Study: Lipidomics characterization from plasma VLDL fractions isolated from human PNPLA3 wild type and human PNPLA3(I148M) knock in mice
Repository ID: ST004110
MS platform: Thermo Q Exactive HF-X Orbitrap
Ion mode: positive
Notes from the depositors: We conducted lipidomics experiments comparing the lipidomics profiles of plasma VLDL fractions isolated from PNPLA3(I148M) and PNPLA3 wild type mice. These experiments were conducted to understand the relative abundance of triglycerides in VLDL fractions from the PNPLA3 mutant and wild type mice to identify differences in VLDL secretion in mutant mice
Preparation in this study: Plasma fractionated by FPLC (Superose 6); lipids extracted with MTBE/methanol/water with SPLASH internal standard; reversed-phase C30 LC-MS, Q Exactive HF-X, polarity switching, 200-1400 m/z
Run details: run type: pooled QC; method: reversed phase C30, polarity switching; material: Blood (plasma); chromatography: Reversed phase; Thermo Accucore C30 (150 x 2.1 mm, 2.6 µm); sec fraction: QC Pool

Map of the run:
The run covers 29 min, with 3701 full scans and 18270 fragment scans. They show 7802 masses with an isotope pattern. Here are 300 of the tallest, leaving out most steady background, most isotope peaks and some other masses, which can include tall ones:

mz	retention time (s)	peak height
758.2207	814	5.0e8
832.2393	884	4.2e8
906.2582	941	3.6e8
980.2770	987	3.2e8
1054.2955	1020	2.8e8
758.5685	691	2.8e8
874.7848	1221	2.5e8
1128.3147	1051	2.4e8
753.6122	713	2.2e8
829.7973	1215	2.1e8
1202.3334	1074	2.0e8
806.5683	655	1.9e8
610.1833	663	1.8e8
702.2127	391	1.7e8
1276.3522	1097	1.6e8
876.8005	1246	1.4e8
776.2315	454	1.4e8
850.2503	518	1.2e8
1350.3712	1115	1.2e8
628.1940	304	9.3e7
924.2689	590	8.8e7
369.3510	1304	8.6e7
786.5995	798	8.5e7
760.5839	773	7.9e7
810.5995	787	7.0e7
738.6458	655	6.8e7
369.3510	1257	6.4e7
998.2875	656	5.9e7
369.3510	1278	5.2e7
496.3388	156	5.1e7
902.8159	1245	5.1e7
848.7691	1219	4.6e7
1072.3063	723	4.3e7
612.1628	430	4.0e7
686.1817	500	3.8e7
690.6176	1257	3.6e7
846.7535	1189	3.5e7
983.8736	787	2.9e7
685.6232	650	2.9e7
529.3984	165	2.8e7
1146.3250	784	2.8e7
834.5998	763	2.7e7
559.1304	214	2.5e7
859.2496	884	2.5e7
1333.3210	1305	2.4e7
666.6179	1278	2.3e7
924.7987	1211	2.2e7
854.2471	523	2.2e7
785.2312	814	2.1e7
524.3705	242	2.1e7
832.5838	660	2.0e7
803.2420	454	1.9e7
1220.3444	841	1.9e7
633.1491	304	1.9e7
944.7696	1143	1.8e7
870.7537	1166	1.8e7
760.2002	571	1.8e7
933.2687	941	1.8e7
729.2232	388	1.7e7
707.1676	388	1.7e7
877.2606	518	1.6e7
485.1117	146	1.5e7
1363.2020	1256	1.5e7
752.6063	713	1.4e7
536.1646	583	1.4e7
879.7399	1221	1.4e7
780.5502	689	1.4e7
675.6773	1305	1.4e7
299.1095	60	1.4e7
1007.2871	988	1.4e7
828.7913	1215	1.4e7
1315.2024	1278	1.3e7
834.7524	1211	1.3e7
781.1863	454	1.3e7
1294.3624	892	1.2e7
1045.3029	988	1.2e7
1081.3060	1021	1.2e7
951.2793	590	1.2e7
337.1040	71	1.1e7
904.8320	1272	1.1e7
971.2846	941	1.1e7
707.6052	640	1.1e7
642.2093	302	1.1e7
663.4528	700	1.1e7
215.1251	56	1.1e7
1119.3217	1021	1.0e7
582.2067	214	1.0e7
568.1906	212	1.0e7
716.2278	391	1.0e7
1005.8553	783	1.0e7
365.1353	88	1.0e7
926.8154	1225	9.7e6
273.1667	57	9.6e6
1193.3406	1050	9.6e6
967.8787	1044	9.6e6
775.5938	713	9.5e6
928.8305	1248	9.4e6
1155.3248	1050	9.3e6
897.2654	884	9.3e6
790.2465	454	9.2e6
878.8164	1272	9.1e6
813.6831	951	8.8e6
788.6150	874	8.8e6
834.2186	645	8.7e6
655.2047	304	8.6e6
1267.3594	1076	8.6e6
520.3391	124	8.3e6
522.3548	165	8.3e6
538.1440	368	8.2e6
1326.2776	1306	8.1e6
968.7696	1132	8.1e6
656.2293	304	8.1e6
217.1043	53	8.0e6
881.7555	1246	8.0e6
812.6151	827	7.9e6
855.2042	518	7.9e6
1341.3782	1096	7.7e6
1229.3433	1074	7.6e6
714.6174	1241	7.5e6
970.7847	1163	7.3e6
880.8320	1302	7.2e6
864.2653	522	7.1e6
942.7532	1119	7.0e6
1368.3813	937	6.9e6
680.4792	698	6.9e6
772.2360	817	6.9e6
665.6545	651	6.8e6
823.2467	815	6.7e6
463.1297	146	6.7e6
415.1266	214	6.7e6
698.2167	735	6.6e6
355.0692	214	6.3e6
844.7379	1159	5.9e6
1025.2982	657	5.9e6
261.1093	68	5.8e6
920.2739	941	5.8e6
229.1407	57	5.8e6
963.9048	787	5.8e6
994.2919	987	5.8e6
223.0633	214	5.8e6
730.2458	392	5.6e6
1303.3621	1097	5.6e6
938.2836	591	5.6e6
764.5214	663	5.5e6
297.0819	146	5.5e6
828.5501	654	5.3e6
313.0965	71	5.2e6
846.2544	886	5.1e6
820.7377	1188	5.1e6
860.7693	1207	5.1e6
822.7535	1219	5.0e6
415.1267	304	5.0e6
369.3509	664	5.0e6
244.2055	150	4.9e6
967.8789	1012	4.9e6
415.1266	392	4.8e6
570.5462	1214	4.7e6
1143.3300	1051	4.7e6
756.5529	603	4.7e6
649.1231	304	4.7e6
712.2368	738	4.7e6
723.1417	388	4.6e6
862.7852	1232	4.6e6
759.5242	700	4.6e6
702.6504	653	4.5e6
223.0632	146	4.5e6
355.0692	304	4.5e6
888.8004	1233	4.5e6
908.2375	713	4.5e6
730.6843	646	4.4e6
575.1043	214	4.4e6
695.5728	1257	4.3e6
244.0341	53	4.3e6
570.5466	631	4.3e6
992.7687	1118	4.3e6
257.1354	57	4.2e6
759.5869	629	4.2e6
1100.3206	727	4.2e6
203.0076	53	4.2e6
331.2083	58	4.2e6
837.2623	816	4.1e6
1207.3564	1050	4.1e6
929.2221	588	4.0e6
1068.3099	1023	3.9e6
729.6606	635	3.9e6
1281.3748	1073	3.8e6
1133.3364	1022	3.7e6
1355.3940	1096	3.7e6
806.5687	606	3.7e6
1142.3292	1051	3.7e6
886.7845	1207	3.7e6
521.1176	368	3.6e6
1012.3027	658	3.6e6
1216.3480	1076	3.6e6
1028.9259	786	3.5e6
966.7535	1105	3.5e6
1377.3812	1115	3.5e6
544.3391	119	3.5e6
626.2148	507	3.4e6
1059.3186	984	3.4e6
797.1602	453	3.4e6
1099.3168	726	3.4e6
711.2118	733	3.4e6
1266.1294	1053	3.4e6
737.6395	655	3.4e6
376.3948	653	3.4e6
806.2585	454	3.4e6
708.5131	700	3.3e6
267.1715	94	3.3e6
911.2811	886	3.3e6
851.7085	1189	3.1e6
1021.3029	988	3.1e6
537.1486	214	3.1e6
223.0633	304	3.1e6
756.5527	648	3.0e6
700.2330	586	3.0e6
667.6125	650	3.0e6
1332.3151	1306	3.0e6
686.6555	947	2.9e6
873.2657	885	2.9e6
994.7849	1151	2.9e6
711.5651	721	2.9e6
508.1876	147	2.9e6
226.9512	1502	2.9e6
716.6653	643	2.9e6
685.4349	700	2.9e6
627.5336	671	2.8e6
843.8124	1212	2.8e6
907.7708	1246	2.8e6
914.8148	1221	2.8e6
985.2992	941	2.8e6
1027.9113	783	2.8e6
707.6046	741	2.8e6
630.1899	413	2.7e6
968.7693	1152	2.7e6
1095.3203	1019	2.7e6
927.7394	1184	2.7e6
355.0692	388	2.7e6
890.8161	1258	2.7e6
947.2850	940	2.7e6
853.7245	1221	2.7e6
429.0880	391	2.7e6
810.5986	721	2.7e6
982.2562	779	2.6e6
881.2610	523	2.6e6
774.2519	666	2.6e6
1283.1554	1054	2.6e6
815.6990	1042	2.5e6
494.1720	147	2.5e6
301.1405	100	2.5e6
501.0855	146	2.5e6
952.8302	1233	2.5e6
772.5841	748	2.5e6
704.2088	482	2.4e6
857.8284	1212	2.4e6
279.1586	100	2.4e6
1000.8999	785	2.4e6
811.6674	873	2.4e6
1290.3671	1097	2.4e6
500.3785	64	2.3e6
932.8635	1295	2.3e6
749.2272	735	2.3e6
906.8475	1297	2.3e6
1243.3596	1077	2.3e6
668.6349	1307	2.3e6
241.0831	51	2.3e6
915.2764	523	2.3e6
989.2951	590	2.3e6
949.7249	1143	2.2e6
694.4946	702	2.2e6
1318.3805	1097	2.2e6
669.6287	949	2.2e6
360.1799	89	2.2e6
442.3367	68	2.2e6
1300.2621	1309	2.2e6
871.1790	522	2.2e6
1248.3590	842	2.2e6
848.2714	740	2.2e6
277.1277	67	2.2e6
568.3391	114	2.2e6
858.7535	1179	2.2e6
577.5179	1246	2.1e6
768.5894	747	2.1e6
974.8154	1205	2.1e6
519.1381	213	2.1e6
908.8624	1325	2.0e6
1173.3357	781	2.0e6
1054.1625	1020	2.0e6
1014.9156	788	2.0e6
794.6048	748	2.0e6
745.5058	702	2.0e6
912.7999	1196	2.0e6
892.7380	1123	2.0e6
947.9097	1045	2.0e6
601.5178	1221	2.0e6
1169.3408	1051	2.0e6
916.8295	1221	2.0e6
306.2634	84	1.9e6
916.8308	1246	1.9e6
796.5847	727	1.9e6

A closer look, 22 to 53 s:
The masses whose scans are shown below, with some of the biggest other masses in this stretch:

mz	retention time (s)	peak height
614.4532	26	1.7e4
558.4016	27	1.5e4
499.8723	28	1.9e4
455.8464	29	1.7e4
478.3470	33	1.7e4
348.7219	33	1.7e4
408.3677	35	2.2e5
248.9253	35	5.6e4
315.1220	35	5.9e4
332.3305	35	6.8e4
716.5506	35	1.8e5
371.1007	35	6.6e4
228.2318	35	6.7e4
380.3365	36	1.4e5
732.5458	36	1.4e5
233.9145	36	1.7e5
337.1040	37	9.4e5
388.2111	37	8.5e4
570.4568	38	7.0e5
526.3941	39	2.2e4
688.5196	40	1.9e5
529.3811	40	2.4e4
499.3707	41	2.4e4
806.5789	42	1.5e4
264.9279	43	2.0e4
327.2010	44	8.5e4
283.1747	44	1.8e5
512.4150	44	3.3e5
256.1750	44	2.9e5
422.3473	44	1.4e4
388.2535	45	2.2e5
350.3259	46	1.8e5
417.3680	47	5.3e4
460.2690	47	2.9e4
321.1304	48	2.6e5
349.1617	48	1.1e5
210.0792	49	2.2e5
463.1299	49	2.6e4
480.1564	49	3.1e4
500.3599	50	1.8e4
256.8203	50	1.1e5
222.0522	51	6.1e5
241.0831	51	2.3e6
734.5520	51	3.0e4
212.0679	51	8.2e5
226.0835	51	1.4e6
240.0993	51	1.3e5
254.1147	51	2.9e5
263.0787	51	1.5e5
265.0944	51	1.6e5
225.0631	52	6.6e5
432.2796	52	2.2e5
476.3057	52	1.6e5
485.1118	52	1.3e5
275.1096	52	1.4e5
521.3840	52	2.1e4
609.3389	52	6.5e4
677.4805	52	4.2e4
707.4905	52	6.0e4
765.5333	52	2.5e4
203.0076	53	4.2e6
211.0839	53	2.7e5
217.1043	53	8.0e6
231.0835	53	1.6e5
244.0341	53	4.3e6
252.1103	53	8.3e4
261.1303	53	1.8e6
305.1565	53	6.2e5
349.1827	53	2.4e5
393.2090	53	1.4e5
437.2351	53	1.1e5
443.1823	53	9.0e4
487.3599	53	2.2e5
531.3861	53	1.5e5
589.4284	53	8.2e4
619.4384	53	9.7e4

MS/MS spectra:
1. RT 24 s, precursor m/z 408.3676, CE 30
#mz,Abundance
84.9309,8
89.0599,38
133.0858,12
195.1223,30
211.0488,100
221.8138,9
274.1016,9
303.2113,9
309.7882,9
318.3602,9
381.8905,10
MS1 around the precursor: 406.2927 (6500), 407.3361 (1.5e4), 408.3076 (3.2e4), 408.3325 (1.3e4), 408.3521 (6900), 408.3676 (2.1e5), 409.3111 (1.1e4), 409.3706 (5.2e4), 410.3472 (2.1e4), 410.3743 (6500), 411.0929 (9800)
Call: Best ion formula, uncertain: C22H50NO5+. This spectrum alone may not be enough to confirm it.

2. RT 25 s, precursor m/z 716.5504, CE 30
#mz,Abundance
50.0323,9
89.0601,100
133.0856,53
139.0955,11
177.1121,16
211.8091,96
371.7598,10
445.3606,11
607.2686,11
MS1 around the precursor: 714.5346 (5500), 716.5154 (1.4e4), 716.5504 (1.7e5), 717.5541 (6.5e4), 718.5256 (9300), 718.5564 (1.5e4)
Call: Best ion formula, uncertain: C36H78NO12+.
Assigned peaks: 89.0601 C4H9O2+; 133.0856 C6H13O3+; 177.1121 C8H17O4+
Possible structures for C36H74O12 [M+NH4]+ (probability): CCCCCCCCCCCCCCOCCOCCOCCOCCOCCOCCOCCOCCOCCOCCOCCO, p=0.09; CCCCCCCOCCOCCOCCOCCOCCOCCOCCOCCOCCOCCOCCOCCCCCCC, p=0.03; not listed, p=0.88

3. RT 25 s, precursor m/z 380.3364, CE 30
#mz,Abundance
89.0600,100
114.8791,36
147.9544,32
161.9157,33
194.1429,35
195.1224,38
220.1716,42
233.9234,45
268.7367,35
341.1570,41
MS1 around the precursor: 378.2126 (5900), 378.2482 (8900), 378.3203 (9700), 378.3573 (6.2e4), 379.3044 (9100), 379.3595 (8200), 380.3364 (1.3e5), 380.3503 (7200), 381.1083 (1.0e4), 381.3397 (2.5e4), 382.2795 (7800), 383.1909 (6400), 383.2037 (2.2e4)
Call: Tentatively 3,6,9,12-Tetraoxatetracosan-1-ol, CCCCCCCCCCCCOCCOCCOCCOCCO or a related isomer (C20H42O5, [M+NH4]+). Some main peaks are unassigned, so the spectrum may be mixed.

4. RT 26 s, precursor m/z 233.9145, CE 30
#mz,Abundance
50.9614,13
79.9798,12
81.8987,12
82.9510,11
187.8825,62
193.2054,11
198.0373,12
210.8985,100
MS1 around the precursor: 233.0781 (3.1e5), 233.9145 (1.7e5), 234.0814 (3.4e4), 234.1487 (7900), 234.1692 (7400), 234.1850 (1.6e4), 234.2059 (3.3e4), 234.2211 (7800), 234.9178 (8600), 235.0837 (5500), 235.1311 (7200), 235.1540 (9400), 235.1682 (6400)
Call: Likely inorganic or metal-containing ion.

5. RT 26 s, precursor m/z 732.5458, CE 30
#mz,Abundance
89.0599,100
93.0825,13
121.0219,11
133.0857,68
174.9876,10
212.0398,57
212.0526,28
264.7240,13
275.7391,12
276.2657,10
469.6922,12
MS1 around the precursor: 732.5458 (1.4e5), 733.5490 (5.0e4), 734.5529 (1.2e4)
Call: Best ion formula, uncertain: C36H78NO13+.
Assigned peaks: 89.0599 C4H9O2+; 133.0857 C6H13O3+; 174.9876 C5H3O7+; 212.0398 C5H10NO8+

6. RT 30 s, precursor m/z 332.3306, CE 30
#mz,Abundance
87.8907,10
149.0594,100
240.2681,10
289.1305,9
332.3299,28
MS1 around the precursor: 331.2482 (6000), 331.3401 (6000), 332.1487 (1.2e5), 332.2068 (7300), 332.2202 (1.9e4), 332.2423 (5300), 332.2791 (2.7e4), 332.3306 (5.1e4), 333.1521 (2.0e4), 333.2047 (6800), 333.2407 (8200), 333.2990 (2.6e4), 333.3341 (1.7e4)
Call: Best ion formula, uncertain: C23H42N+. Some main peaks are unassigned, so the spectrum may be mixed. The spectrum may be mixed.

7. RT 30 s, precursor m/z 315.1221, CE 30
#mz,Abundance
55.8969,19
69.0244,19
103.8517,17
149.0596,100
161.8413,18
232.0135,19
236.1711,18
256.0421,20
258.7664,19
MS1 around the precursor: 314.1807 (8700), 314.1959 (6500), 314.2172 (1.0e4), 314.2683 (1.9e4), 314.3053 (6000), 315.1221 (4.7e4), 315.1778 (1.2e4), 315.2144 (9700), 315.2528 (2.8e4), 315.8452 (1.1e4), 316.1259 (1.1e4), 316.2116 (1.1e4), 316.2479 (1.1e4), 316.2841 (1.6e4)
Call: Best ion formula, uncertain: C18H19O5+. Some main peaks are unassigned, so the spectrum may be mixed. The spectrum may be mixed.

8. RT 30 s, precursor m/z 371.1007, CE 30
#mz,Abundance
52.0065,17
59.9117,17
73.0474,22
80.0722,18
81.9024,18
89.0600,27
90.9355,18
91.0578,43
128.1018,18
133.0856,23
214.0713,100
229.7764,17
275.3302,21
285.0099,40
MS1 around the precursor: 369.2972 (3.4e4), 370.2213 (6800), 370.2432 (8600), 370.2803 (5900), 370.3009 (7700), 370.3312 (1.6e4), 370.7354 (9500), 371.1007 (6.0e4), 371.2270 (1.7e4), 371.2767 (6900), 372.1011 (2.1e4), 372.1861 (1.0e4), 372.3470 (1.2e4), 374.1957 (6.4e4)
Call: By mass alone: 133.0856 C6H13O3+, 89.0600 C4H9O2+. Possible markers: 133.0856 (polyethylene glycol unit), 89.0600 (polyethylene glycol unit). Formula: undetermined. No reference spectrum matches.

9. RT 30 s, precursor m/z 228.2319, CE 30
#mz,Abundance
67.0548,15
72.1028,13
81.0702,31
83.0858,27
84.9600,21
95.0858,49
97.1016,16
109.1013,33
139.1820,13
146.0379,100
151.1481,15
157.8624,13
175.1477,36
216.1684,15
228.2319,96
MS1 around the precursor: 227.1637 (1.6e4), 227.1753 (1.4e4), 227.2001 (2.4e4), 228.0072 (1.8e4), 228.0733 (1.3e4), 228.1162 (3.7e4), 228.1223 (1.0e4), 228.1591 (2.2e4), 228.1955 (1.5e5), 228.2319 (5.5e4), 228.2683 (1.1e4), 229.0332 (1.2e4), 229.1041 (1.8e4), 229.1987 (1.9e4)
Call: Best ion formula, uncertain: C14H30NO+. The spectrum may be mixed.

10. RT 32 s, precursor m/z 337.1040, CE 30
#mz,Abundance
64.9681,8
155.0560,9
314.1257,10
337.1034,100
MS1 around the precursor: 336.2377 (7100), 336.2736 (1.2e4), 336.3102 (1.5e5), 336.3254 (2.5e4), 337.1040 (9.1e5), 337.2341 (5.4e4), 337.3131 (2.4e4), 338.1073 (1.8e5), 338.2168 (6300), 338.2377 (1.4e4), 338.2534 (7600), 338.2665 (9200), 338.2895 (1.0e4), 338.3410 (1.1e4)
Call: Best ion formula, uncertain: C18H18NaO5+. This ion alone may not settle the call.

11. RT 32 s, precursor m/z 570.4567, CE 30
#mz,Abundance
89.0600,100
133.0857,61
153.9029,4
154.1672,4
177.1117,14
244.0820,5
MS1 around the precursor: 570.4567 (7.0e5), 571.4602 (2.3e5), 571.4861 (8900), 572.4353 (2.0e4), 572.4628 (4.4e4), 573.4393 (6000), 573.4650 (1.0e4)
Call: C29H64NO9+; most likely C29H60O9 as [M+NH4]+. No structure assigned.
Assigned peaks: 89.0600 C4H9O2+; 133.0857 C6H13O3+; 177.1117 C8H17O4+
Possible structures for C29H60O9 [M+NH4]+ (probability): CCCCCCCCCCCC(C)OCCOCCOCCOCCOCCOCCOCCOCCO, p=0.26; CCCCCCCCCCCCCOCCOCCOCCOCCOCCOCCOCCOCCO, p=0.14; CCCCCCCCCCC(CC)OCCOCCOCCOCCOCCOCCOCCOCCO (in silico), p=0.04; CCCCCCC(CCCCCC)OCCOCCOCCOCCOCCOCCOCCOCCO (in silico), p=0.03; not listed, p=0.53

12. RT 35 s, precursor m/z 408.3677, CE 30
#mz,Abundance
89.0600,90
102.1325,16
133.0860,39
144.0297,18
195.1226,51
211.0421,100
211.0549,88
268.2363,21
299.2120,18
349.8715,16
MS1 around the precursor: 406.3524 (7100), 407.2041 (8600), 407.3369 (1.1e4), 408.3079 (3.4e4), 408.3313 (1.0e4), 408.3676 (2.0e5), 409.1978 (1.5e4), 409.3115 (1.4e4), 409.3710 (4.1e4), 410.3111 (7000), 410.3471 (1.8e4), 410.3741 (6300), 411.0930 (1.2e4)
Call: Composition C22H50NO5+; not identified further. This scan alone may not settle the call.

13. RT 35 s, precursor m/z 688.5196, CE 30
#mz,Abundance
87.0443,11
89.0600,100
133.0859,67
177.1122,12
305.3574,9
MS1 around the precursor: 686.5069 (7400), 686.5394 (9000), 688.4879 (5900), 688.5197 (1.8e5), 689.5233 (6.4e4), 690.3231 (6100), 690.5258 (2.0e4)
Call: C34H74NO12+; most likely C34H70O12 as [M+NH4]+. No structure assigned. Class: Organooxygen compounds.
Assigned peaks: 87.0443 C4H7O2+; 89.0600 C4H9O2+; 133.0859 C6H13O3+; 177.1122 C8H17O4+
Possible structures for C34H70O12 [M+NH4]+ (probability): CCCCCCCCCCCCOCCOCCOCCOCCOCCOCCOCCOCCOCCOCCOCCO, p=0.19; CCCCCCCCCCC(C)OCCOCCOCCOCCOCCOCCOCCOCCOCCOCCOCCO (in silico), p=0.04; not listed, p=0.77

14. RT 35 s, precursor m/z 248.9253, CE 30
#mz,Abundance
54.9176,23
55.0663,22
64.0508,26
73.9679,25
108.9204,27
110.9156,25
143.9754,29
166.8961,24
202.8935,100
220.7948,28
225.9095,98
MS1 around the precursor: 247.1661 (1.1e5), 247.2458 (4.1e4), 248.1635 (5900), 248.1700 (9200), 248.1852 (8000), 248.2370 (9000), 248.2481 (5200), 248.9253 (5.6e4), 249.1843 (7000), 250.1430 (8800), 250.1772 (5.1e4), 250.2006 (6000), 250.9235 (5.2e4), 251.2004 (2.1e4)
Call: Likely inorganic or metal-containing ion.

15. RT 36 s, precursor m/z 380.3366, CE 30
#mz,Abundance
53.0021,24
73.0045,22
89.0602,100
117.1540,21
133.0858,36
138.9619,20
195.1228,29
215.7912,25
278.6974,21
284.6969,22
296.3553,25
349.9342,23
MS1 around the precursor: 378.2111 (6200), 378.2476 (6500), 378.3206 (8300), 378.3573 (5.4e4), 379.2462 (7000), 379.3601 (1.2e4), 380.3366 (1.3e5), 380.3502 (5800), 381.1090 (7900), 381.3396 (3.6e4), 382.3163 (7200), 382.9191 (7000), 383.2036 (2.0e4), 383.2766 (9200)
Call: Likely 3,6,9,12-Tetraoxatetracosan-1-ol, CCCCCCCCCCCCOCCOCCOCCOCCO or a close isomer (C20H42O5, [M+NH4]+).
Assigned peaks: 53.0021 C3HO+; 195.1228 C8H19O5+

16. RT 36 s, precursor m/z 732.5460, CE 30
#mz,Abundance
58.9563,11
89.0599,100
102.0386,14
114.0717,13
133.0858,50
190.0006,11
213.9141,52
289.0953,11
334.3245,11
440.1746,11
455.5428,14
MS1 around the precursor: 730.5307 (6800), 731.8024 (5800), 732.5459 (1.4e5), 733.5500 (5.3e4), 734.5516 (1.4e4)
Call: C36H78NO13+; most likely C36H74O13 as [M+NH4]+. No structure assigned.
Assigned peaks: 89.0599 C4H9O2+; 133.0858 C6H13O3+
Possible structures for C36H74O13 [M+NH4]+ (probability): CCCCCCCCCCCCOCCOCCOCCOCCOCCOCCOCCOCCOCCOCCOCCOCCO, p=0.39; CCCCCCCOCCOCCOCCOCCOCCOCCOCCOCCOCCOCCOCCOCCOCCCCC, p=0.04; CCCCCCOCCOCCOCCOCCOCCOCCOCCOCCOCCOCCOCCOCCOCCCCCC, p=0.03; CCCCCCCCOCCOCCOCCOCCOCCOCCOCCOCCOCCOCCOCCOCCOCCCC, p=0.03; not listed, p=0.51

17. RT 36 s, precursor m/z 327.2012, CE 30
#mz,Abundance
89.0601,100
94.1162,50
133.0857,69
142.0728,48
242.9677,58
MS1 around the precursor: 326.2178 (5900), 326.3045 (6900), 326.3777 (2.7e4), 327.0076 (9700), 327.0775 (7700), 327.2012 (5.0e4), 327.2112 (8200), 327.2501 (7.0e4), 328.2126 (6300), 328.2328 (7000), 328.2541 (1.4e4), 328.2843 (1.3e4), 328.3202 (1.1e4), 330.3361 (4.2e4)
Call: [M+H]+ of C14H30O8, probably heptaethylene glycol, OCCOCCOCCOCCOCCOCCOCCO. The spectrum may be mixed.
Assigned peaks: 89.0601 C4H9O2+ from *CCOCCO; 133.0857 C6H13O3+ from *CCOCCOCCO
Possible structures for C14H30O8 [M+H]+ (probability): heptaethylene glycol, OCCOCCOCCOCCOCCOCCOCCO, p=0.73; not listed, p=0.27

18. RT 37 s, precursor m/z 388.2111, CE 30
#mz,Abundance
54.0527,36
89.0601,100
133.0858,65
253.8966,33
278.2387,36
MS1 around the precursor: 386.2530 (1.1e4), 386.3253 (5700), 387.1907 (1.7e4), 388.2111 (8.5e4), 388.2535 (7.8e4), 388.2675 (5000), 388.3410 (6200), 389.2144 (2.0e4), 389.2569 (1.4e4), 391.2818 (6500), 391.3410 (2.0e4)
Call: Best ion formula, uncertain: C22H30NO5+. The spectrum may be mixed.

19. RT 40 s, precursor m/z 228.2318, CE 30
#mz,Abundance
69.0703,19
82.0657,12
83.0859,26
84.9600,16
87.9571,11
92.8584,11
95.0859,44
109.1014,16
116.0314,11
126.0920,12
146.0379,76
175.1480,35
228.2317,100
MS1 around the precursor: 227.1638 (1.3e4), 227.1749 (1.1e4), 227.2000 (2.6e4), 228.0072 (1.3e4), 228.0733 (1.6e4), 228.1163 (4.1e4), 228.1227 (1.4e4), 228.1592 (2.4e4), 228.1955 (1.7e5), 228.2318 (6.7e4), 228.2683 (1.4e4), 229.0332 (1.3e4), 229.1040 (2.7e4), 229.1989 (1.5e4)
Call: Best ion formula, uncertain: C14H30NO+. The spectrum may be mixed.

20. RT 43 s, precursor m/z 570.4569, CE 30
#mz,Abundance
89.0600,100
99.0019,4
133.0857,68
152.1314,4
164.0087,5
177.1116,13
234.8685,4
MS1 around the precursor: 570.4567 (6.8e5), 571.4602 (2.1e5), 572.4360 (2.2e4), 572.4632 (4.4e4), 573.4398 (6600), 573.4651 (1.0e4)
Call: C29H64NO9+; most likely C29H60O9 as [M+NH4]+. No structure assigned. Class: Organooxygen compounds.
Assigned peaks: 89.0600 C4H9O2+; 133.0857 C6H13O3+; 177.1116 C8H17O4+
Possible structures for C29H60O9 [M+NH4]+ (probability): CCCCCCCCCCCC(C)OCCOCCOCCOCCOCCOCCOCCOCCO, p=0.26; CCCCCCCCCCCCCOCCOCCOCCOCCOCCOCCOCCOCCO, p=0.14; CCCCCCCCCCC(CC)OCCOCCOCCOCCOCCOCCOCCOCCO (in silico), p=0.04; CCCCCCC(CCCCCC)OCCOCCOCCOCCOCCOCCOCCOCCO (in silico), p=0.03; not listed, p=0.53

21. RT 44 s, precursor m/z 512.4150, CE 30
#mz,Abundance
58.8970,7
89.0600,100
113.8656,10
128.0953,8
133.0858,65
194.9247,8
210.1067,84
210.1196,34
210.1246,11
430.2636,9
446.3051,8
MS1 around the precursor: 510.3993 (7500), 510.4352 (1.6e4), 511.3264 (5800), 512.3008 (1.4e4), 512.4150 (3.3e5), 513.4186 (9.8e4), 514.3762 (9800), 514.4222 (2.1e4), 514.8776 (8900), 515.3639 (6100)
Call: C26H58NO8+; most likely C26H54O8 as [M+NH4]+. No structure assigned.
Assigned peaks: 89.0600 C4H9O2+; 133.0858 C6H13O3+; 210.1246 C12H18O3+•
Possible structures for C26H54O8 [M+NH4]+ (probability): Dodecylheptaglycol, CCCCCCCCCCCCOCCOCCOCCOCCOCCOCCOCCO, p=0.30; not listed, p=0.70

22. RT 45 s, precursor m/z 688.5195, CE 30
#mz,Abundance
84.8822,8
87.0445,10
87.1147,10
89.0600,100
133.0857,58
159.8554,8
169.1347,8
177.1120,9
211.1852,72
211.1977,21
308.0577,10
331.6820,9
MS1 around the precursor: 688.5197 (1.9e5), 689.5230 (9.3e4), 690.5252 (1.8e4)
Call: C34H74NO12+; most likely C34H70O12 as [M+NH4]+. No structure assigned.
Assigned peaks: 87.0445 C4H7O2+; 89.0600 C4H9O2+; 133.0857 C6H13O3+; 177.1120 C8H17O4+
Possible structures for C34H70O12 [M+NH4]+ (probability): CCCCCCCCCCCCOCCOCCOCCOCCOCCOCCOCCOCCOCCOCCOCCO, p=0.37; not listed, p=0.63

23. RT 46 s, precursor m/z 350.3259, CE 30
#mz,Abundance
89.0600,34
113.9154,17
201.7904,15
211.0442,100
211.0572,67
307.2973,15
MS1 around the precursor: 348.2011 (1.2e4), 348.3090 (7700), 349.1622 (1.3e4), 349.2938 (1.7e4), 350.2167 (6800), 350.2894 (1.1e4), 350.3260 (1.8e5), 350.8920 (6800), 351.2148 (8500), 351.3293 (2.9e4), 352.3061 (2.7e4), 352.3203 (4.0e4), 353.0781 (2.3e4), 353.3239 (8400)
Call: Best ion formula, uncertain: C19H44NO4+. This scan alone may not settle the call. Some main peaks are unassigned, so the spectrum may be mixed.

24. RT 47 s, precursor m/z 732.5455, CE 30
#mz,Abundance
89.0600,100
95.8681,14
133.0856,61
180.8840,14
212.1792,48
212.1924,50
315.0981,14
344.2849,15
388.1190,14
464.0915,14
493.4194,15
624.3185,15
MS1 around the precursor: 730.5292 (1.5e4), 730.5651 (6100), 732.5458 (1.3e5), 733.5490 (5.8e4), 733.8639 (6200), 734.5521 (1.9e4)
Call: C36H78NO13+; most likely C36H74O13 as [M+NH4]+. No structure assigned.

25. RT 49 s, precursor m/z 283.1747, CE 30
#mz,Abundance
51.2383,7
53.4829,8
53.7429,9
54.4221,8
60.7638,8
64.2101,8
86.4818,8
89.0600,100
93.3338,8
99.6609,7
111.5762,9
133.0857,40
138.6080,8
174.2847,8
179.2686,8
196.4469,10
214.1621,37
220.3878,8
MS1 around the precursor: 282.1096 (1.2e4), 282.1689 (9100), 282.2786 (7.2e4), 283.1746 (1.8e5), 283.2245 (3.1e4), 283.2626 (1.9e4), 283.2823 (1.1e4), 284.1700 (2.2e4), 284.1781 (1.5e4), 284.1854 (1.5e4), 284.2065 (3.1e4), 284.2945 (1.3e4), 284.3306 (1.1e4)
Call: Tentatively Hexaethylene glycol, OCCOCCOCCOCCOCCOCCO or a related isomer (C12H26O7, [M+H]+).
Assigned peaks: 89.0600 C4H9O2+; 133.0857 C6H13O3+
Possible structures for C12H26O7 [M+H]+ (probability): Hexaethylene glycol, OCCOCCOCCOCCOCCOCCO, p=0.32; not listed, p=0.68

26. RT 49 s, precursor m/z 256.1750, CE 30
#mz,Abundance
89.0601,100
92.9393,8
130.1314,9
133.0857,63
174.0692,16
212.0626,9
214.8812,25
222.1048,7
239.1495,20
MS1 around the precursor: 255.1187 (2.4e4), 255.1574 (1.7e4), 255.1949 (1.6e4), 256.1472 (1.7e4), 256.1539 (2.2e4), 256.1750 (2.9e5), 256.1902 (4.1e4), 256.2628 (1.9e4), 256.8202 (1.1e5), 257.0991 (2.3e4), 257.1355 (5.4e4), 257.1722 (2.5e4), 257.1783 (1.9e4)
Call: [M+NH4]+ of C10H22O6, probably pentaethylene glycol, OCCOCCOCCOCCOCCO. Class: Organooxygen compounds.
Assigned peaks: 89.0601 C4H9O2+ from *CCOCCO; 133.0857 C6H13O3+ from *CCOCCOCCO; 239.1495 C10H23O6+ (NH3 lost)
Possible structures for C10H22O6 [M+NH4]+ (probability): pentaethylene glycol, OCCOCCOCCOCCOCCO, p=0.86; not listed, p=0.14

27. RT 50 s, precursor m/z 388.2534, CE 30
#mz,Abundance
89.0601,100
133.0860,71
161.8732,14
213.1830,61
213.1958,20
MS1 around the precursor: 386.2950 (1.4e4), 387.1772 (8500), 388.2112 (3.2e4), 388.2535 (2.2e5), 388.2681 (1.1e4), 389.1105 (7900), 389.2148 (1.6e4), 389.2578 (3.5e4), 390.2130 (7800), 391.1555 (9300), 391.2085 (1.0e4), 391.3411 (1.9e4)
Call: Tentatively Octaethylene glycol, OCCOCCOCCOCCOCCOCCOCCOCCO (C16H34O9, [M+NH4]+).
Assigned peaks: 89.0601 C4H9O2+; 133.0860 C6H13O3+
Possible structures for C16H34O9 [M+NH4]+ (probability): Octaethylene glycol, OCCOCCOCCOCCOCCOCCOCCOCCO, p=0.65; not listed, p=0.35

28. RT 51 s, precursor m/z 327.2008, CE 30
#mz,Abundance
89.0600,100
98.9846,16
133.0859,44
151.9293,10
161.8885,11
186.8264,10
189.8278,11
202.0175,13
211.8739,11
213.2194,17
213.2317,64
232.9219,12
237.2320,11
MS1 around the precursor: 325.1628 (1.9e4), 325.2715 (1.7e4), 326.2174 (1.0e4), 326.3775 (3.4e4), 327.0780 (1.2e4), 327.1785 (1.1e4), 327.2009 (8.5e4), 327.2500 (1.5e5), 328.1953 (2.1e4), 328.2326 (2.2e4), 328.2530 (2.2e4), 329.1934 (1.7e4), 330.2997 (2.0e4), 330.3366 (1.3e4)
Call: [M+H]+ of C14H30O8, probably heptaethylene glycol, OCCOCCOCCOCCOCCOCCOCCO. The spectrum may be mixed.

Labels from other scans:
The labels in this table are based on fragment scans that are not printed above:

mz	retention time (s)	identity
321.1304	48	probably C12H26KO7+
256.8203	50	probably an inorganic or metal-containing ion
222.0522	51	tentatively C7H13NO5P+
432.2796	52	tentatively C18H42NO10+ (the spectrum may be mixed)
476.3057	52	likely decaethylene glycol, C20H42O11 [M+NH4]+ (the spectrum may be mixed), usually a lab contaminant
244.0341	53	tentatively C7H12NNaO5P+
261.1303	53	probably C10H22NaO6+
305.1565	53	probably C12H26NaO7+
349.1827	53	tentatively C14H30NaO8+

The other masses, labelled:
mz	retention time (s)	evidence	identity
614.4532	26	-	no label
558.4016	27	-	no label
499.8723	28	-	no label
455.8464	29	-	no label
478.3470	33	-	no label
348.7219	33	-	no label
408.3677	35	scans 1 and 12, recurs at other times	tentatively C22H50NO5+ (perhaps background, or a peak's tail)
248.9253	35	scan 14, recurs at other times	probably an inorganic or metal-containing ion (perhaps background, or a peak's tail)
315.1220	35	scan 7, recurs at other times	tentatively C18H19O5+ (the spectrum may be mixed) (perhaps background, or a peak's tail)
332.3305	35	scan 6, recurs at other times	tentatively C23H42N+ (the spectrum may be mixed) (perhaps background, or a peak's tail)
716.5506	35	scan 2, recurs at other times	tentatively C36H78NO12+ (perhaps background, or a peak's tail)
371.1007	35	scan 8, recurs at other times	no label (perhaps background, or a peak's tail)
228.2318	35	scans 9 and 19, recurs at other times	tentatively C14H30NO+ (the spectrum may be mixed) (perhaps background, or a peak's tail)
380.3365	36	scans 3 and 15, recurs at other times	likely 3,6,9,12-Tetraoxatetracosan-1-ol or an isomer, C20H42O5 [M+NH4]+, usually a lab contaminant (perhaps background, or a peak's tail)
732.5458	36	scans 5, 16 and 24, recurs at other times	probably C36H74O13 [M+NH4]+ (perhaps background, or a peak's tail)
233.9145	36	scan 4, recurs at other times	probably an inorganic or metal-containing ion (perhaps background, or a peak's tail)
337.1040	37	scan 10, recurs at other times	tentatively C18H18NaO5+ (perhaps background, or a peak's tail)
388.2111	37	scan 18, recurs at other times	tentatively C22H30NO5+ (the spectrum may be mixed) (perhaps background, or a peak's tail)
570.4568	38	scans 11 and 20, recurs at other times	probably C29H60O9 [M+NH4]+ (perhaps background, or a peak's tail)
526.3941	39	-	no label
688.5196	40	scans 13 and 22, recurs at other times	probably C34H70O12 [M+NH4]+ (perhaps background, or a peak's tail)
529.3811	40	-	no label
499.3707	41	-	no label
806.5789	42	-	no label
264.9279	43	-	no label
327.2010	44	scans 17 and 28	likely heptaethylene glycol, C14H30O8 [M+H]+ (the spectrum may be mixed), usually a lab contaminant
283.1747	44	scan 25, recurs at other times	tentatively Hexaethylene glycol or an isomer, C12H26O7 [M+H]+, usually a lab contaminant (perhaps background, or a peak's tail)
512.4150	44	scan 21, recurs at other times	probably C26H54O8 [M+NH4]+ (perhaps background, or a peak's tail)
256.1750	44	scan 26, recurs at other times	likely pentaethylene glycol, C10H22O6 [M+NH4]+, usually a lab contaminant (perhaps background, or a peak's tail)
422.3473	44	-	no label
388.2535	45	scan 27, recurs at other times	tentatively Octaethylene glycol, C16H34O9 [M+NH4]+, usually a lab contaminant (perhaps background, or a peak's tail)
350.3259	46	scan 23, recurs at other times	tentatively C19H44NO4+ (the spectrum may be mixed) (perhaps background, or a peak's tail)
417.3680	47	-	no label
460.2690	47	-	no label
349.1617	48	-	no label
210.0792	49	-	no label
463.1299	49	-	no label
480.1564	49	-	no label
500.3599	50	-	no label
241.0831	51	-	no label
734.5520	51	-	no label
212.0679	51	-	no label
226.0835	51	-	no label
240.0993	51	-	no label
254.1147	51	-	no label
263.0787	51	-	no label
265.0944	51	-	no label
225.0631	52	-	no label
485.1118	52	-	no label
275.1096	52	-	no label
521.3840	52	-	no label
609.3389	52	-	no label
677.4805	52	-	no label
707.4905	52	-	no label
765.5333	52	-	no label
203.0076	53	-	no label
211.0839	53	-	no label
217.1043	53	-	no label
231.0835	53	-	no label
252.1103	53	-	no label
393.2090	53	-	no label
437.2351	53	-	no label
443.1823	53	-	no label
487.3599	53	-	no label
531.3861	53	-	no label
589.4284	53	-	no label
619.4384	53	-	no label